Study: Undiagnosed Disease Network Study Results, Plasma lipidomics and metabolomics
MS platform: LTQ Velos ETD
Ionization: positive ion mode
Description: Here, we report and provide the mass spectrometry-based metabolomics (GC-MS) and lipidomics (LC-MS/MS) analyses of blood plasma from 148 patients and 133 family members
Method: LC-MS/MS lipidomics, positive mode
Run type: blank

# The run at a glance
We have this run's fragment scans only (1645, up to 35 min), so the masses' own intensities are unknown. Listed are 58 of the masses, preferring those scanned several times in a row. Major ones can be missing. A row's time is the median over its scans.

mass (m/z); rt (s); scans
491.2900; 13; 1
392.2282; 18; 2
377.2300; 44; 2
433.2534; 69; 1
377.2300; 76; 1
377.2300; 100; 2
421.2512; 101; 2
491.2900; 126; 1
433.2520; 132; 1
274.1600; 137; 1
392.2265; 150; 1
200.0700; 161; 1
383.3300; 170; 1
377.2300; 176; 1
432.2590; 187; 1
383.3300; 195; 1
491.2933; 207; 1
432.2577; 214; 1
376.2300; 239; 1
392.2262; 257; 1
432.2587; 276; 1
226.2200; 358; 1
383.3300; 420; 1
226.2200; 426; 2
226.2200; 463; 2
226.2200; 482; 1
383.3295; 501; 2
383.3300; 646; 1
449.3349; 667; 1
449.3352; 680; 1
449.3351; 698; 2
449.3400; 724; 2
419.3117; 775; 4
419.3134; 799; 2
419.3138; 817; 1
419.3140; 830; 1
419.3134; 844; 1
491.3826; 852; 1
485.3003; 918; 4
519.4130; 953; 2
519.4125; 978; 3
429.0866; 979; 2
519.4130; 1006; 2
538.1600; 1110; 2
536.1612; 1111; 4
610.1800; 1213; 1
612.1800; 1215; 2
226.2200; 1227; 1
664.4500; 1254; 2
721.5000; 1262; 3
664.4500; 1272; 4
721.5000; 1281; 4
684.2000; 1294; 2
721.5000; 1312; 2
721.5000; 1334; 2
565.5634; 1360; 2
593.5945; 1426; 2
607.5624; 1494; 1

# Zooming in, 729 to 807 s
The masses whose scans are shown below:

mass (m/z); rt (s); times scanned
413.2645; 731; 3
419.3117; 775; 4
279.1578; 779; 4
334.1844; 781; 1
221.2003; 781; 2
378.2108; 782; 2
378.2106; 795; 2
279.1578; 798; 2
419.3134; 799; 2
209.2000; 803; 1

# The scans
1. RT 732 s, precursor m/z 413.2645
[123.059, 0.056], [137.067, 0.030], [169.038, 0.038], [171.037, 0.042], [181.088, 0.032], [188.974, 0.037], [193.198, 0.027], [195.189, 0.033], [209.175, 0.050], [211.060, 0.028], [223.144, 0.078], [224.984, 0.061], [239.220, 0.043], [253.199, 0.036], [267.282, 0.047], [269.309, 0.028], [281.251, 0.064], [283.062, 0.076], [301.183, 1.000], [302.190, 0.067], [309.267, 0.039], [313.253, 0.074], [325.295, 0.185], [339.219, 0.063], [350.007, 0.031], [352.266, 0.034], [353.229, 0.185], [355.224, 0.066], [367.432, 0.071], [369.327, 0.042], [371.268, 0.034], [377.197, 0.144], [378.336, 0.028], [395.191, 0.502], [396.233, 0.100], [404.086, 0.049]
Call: Ion formula probably C24H38NaO4+. A better scan would help confirm this.

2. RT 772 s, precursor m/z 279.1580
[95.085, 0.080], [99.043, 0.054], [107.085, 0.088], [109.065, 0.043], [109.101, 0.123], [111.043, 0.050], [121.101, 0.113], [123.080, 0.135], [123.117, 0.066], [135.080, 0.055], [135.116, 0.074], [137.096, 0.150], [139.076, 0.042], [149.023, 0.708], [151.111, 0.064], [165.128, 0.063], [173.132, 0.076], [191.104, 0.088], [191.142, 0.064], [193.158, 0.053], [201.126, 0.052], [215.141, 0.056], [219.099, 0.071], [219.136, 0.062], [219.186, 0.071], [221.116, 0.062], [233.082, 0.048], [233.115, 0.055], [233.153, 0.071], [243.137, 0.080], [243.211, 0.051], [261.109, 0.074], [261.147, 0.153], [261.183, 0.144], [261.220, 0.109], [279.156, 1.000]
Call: C16H23O4+; most likely C16H22O4 as [M+H]+. No structure assigned.
Peak assignments:
- 95.085 C7H11+ (C9H12O4 lost)
- 99.043 C5H7O2+ (C11H16O2 lost)
- 107.085 C8H11+ (C8H12O4 lost)
- 109.065 C7H9O+ (C9H14O3 lost)
- 109.101 C8H13+ (C8H10O4 lost)
- 111.043 C6H7O2+ (C10H16O2 lost)
- 121.101 C9H13+ (C7H10O4 lost)
- 123.080 C8H11O+ (C8H12O3 lost)
- 123.117 C9H15+ (C7H8O4 lost)
- 135.080 C9H11O+ (C7H12O3 lost)
- 135.116 C10H15+ (C6H8O4 lost)
- 137.096 C9H13O+ (C7H10O3 lost)
- 139.076 C8H11O2+ (C8H12O2 lost)
- 149.023 C8H5O3+ (C8H18O lost)
- 151.111 C10H15O+ (C6H8O3 lost)
- 165.128 C11H17O+ (C5H6O3 lost)
- 173.132 C13H17+ (C3H6O4 lost)
- 191.142 C13H19O+ (C3H4O3 lost)
- 193.158 C13H21O+ (C3H2O3 lost)
- 201.126 C14H17O+ (C2H6O3 lost)
- 219.136 C14H19O2+ (C2H4O2 lost)
- 221.116 C13H17O3+ (C3H6O lost)
- 233.153 C15H21O2+ (CH2O2 lost)
- 243.137 C16H19O2+ (2 H2O lost)
- 261.147 C16H21O3+ (H2O lost)
- 279.156 precursor
Structure candidates for C16H22O4 [M+H]+, most likely first:
- Dibutyl phthalate, CCCCOC(=O)c1ccccc1C(=O)OCCCC, p=0.16
- Octyl hydrogen phthalate, CCCCCCCCOC(=O)c1ccccc1C(=O)O, p=0.06
- bis(prop-1-ynyl) decanedioate, CC#COC(=O)CCCCCCCCC(=O)OC#CC, p=0.03
- something else, p=0.75

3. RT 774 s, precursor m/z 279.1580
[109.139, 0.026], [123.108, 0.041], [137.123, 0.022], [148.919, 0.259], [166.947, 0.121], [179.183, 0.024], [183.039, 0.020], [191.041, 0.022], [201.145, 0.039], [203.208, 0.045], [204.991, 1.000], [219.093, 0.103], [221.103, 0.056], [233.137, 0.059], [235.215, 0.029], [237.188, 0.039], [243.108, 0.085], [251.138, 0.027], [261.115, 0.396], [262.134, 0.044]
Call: Ion formula C16H23O4+; adduct and structure open. A better scan would help confirm this. Much of the strong signal is not assigned to this ion.

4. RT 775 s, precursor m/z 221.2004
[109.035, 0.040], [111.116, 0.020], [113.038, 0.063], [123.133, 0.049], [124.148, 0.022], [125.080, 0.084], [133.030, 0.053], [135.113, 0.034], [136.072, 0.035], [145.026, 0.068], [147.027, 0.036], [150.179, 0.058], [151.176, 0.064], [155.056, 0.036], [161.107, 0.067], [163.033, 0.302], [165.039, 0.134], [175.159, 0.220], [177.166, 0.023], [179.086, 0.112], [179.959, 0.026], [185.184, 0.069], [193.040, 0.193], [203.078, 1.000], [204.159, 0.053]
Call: Mass differences fit C2H6O to 175.159.

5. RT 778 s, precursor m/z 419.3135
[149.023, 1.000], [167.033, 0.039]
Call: C26H43O4+; most likely C26H42O4 as [M+H]+. No structure assigned. Class: Benzene and substituted derivatives.
Peak assignments:
- 149.023 C8H5O3+
Structure candidates for C26H42O4 [M+H]+, most likely first:
- Diisononyl phthalate, CC(C)CCCCCCOC(=O)c1ccccc1C(=O)OCCCCCCC(C)C, p=0.11
- CCCCC(C)COC(=O)c1ccccc1C(=O)OCCC(C)CC(C)CCCC, p=0.05
- Octyl decyl phthalate, CCCCCCCCCCOC(=O)c1ccccc1C(=O)OCCCCCCCC, p=0.03
- Dinonyl phthalate, CCCCCCCCCOC(=O)c1ccccc1C(=O)OCCCCCCCCC, p=0.03
- bis(2-ethylheptyl) benzene-1,2-dicarboxylate, CCCCCC(CC)COC(=O)c1ccccc1C(=O)OCC(CC)CCCCC, p=0.03
- something else, p=0.75

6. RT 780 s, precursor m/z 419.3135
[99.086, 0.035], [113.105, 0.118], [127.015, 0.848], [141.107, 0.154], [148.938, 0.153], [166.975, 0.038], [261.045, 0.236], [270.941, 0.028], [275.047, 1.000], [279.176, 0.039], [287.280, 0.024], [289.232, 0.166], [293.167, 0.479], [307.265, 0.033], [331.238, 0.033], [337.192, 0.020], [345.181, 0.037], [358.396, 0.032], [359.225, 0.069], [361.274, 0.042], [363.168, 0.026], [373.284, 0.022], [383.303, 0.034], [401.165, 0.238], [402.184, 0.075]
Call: Ion formula probably C26H43O4+. A better scan would help confirm this. Much of the strong signal is not assigned to this ion.

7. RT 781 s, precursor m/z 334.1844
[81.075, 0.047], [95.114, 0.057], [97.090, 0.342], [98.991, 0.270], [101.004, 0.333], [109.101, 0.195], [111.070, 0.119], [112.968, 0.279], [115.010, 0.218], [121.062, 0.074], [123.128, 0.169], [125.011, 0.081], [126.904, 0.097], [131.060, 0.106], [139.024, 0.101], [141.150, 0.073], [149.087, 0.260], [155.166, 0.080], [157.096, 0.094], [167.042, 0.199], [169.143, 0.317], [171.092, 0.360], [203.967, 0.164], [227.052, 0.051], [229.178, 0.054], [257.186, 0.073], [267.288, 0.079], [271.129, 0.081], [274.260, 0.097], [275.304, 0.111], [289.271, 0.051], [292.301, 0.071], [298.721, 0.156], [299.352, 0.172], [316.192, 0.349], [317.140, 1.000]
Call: Ion formula probably C15H28NO7+. A better scan would help confirm this. Much of the strong signal is not assigned to this ion.

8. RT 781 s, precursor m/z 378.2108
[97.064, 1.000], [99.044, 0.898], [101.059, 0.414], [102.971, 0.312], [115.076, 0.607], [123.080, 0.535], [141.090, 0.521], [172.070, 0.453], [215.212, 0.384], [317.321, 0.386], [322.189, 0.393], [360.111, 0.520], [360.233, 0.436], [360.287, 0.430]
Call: C17H32NO8+; most likely C17H28O8 as [M+NH4]+. No structure assigned. A better scan would help confirm this.
Peak assignments:
- 97.064 C6H9O+
- 99.044 C5H7O2+
- 101.059 C5H9O2+
- 115.076 C6H11O2+
- 123.080 C8H11O+
- 141.090 C8H13O2+
Structure candidates for C17H28O8 [M+NH4]+, most likely first:
- C(OCC(COCC1CO1)(COCC1CO1)COCC1CO1)C1CO1, p=0.34
- CCC(=O)OCC(COC(=O)CC)(COC(=O)CC)COC(=O)CC, p=0.05
- something else, p=0.61

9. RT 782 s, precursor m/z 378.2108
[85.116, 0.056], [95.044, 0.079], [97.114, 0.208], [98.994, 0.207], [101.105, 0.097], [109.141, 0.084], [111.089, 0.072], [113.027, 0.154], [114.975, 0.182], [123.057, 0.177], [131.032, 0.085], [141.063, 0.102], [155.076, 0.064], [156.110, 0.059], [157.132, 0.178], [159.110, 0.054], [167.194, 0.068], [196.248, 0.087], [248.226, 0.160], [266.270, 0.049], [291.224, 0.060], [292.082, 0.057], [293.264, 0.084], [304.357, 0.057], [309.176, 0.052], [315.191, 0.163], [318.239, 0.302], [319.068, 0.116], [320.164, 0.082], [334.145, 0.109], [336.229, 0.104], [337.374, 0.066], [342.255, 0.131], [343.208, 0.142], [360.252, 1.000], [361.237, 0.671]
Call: Ion formula probably C17H32NO8+. A better scan would help confirm this. Much of the strong signal is not assigned to this ion.

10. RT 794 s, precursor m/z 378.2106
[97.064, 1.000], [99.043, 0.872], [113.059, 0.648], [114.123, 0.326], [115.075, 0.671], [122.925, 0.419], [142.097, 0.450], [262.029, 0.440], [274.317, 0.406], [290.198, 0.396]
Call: Ion formula probably C17H32NO8+. A better scan would help confirm this.
Peak assignments:
- 97.064 C6H9O+
- 99.043 C5H7O2+
- 113.059 C6H9O2+
- 115.075 C6H11O2+
- 290.198 C14H28NO5+ (C3H4O3 lost)

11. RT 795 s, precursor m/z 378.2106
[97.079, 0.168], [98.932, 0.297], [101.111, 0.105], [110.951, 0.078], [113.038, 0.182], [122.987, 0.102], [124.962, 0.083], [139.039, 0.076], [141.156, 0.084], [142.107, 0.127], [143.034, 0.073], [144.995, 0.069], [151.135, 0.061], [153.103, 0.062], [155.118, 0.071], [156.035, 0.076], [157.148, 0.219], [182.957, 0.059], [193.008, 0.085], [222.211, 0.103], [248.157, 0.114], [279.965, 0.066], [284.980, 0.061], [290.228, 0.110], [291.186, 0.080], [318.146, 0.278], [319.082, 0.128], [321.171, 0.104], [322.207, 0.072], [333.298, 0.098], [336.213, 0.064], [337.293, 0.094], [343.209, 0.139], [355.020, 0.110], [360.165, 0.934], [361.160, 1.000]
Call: Ion formula probably C17H32NO8+. A better scan would help confirm this. Much of the strong signal is not assigned to this ion.

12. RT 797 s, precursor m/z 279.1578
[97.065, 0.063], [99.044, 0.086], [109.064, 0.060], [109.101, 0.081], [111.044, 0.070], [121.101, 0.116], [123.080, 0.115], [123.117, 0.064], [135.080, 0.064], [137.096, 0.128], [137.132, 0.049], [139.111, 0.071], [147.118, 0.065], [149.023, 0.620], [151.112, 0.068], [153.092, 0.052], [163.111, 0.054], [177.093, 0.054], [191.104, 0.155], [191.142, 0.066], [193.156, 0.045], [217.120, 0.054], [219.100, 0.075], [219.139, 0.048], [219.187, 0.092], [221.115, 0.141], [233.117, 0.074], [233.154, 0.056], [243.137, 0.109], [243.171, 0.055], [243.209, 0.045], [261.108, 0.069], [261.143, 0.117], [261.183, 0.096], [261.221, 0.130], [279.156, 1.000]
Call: C16H23O4+; most likely C16H22O4 as [M+H]+. No structure assigned.
Peak assignments:
- 97.065 C6H9O+ (C10H14O3 lost)
- 99.044 C5H7O2+ (C11H16O2 lost)
- 109.064 C7H9O+ (C9H14O3 lost)
- 109.101 C8H13+ (C8H10O4 lost)
- 111.044 C6H7O2+ (C10H16O2 lost)
- 121.101 C9H13+ (C7H10O4 lost)
- 123.080 C8H11O+ (C8H12O3 lost)
- 123.117 C9H15+ (C7H8O4 lost)
- 135.080 C9H11O+ (C7H12O3 lost)
- 137.096 C9H13O+ (C7H10O3 lost)
- 137.132 C10H17+ (C6H6O4 lost)
- 139.111 C9H15O+ (C7H8O3 lost)
- 147.118 C11H15+ (C5H8O4 lost)
- 149.023 C8H5O3+ (C8H18O lost)
- 151.112 C10H15O+ (C6H8O3 lost)
- 163.111 C11H15O+ (C5H8O3 lost)
- 191.142 C13H19O+ (C3H4O3 lost)
- 219.100 C13H15O3+ (C3H8O lost)
- 219.139 C14H19O2+ (C2H4O2 lost)
- 233.117 C14H17O3+ (C2H6O lost)
- 233.154 C15H21O2+ (CH2O2 lost)
- 243.137 C16H19O2+ (2 H2O lost)
- 279.156 precursor
Structure candidates for C16H22O4 [M+H]+, most likely first:
- Dibutyl phthalate, CCCCOC(=O)c1ccccc1C(=O)OCCCC, p=0.29
- Octyl hydrogen phthalate, CCCCCCCCOC(=O)c1ccccc1C(=O)O, p=0.05
- bis(prop-1-ynyl) decanedioate, CC#COC(=O)CCCCCCCCC(=O)OC#CC, p=0.04
- something else, p=0.62

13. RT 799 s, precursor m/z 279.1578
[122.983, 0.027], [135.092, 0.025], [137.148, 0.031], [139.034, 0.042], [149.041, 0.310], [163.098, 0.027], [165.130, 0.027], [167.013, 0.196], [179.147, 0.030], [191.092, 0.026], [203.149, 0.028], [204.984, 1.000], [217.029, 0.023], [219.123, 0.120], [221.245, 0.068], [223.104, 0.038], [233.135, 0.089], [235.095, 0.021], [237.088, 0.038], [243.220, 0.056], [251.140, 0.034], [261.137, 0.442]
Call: Ion formula probably C16H23O4+. A better scan would help confirm this. Much of the strong signal is not assigned to this ion.

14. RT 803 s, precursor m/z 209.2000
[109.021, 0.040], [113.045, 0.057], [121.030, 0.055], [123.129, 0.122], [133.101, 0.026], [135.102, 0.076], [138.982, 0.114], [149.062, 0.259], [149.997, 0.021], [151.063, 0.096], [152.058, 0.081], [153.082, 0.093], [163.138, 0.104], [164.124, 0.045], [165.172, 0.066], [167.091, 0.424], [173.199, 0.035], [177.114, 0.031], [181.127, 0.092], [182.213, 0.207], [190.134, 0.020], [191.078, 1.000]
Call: Ion formula probably C13H25N2+. A better scan would help confirm this. Much of the strong signal is not assigned to this ion.

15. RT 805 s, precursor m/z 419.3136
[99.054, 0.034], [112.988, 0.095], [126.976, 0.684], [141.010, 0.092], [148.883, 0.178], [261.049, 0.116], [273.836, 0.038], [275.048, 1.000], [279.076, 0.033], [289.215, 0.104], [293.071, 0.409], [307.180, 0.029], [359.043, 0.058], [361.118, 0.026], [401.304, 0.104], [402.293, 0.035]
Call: Ion formula C26H43O4+; adduct and structure open. A better scan would help confirm this. Much of the strong signal is not assigned to this ion.

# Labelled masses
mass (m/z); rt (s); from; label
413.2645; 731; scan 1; tentatively C24H38NaO4+
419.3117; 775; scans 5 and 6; probably C26H42O4 [M+H]+
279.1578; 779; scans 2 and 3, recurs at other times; probably C16H22O4 [M+H]+ (perhaps background, or a peak's tail)
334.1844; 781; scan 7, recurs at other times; tentatively C15H28NO7+ (the spectrum may be mixed) (perhaps background, or a peak's tail)
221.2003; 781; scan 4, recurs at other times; unlabelled (perhaps background, or a peak's tail)
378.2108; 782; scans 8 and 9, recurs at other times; probably C17H28O8 [M+NH4]+ (perhaps background, or a peak's tail)
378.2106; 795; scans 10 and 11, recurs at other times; tentatively C17H32NO8+ (perhaps background, or a peak's tail)
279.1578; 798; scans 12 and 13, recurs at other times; probably C16H22O4 [M+H]+ (perhaps background, or a peak's tail)
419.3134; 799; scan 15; probably C26H43O4+ (the spectrum may be mixed)
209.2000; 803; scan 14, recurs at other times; tentatively C13H25N2+ (the spectrum may be mixed) (perhaps background, or a peak's tail)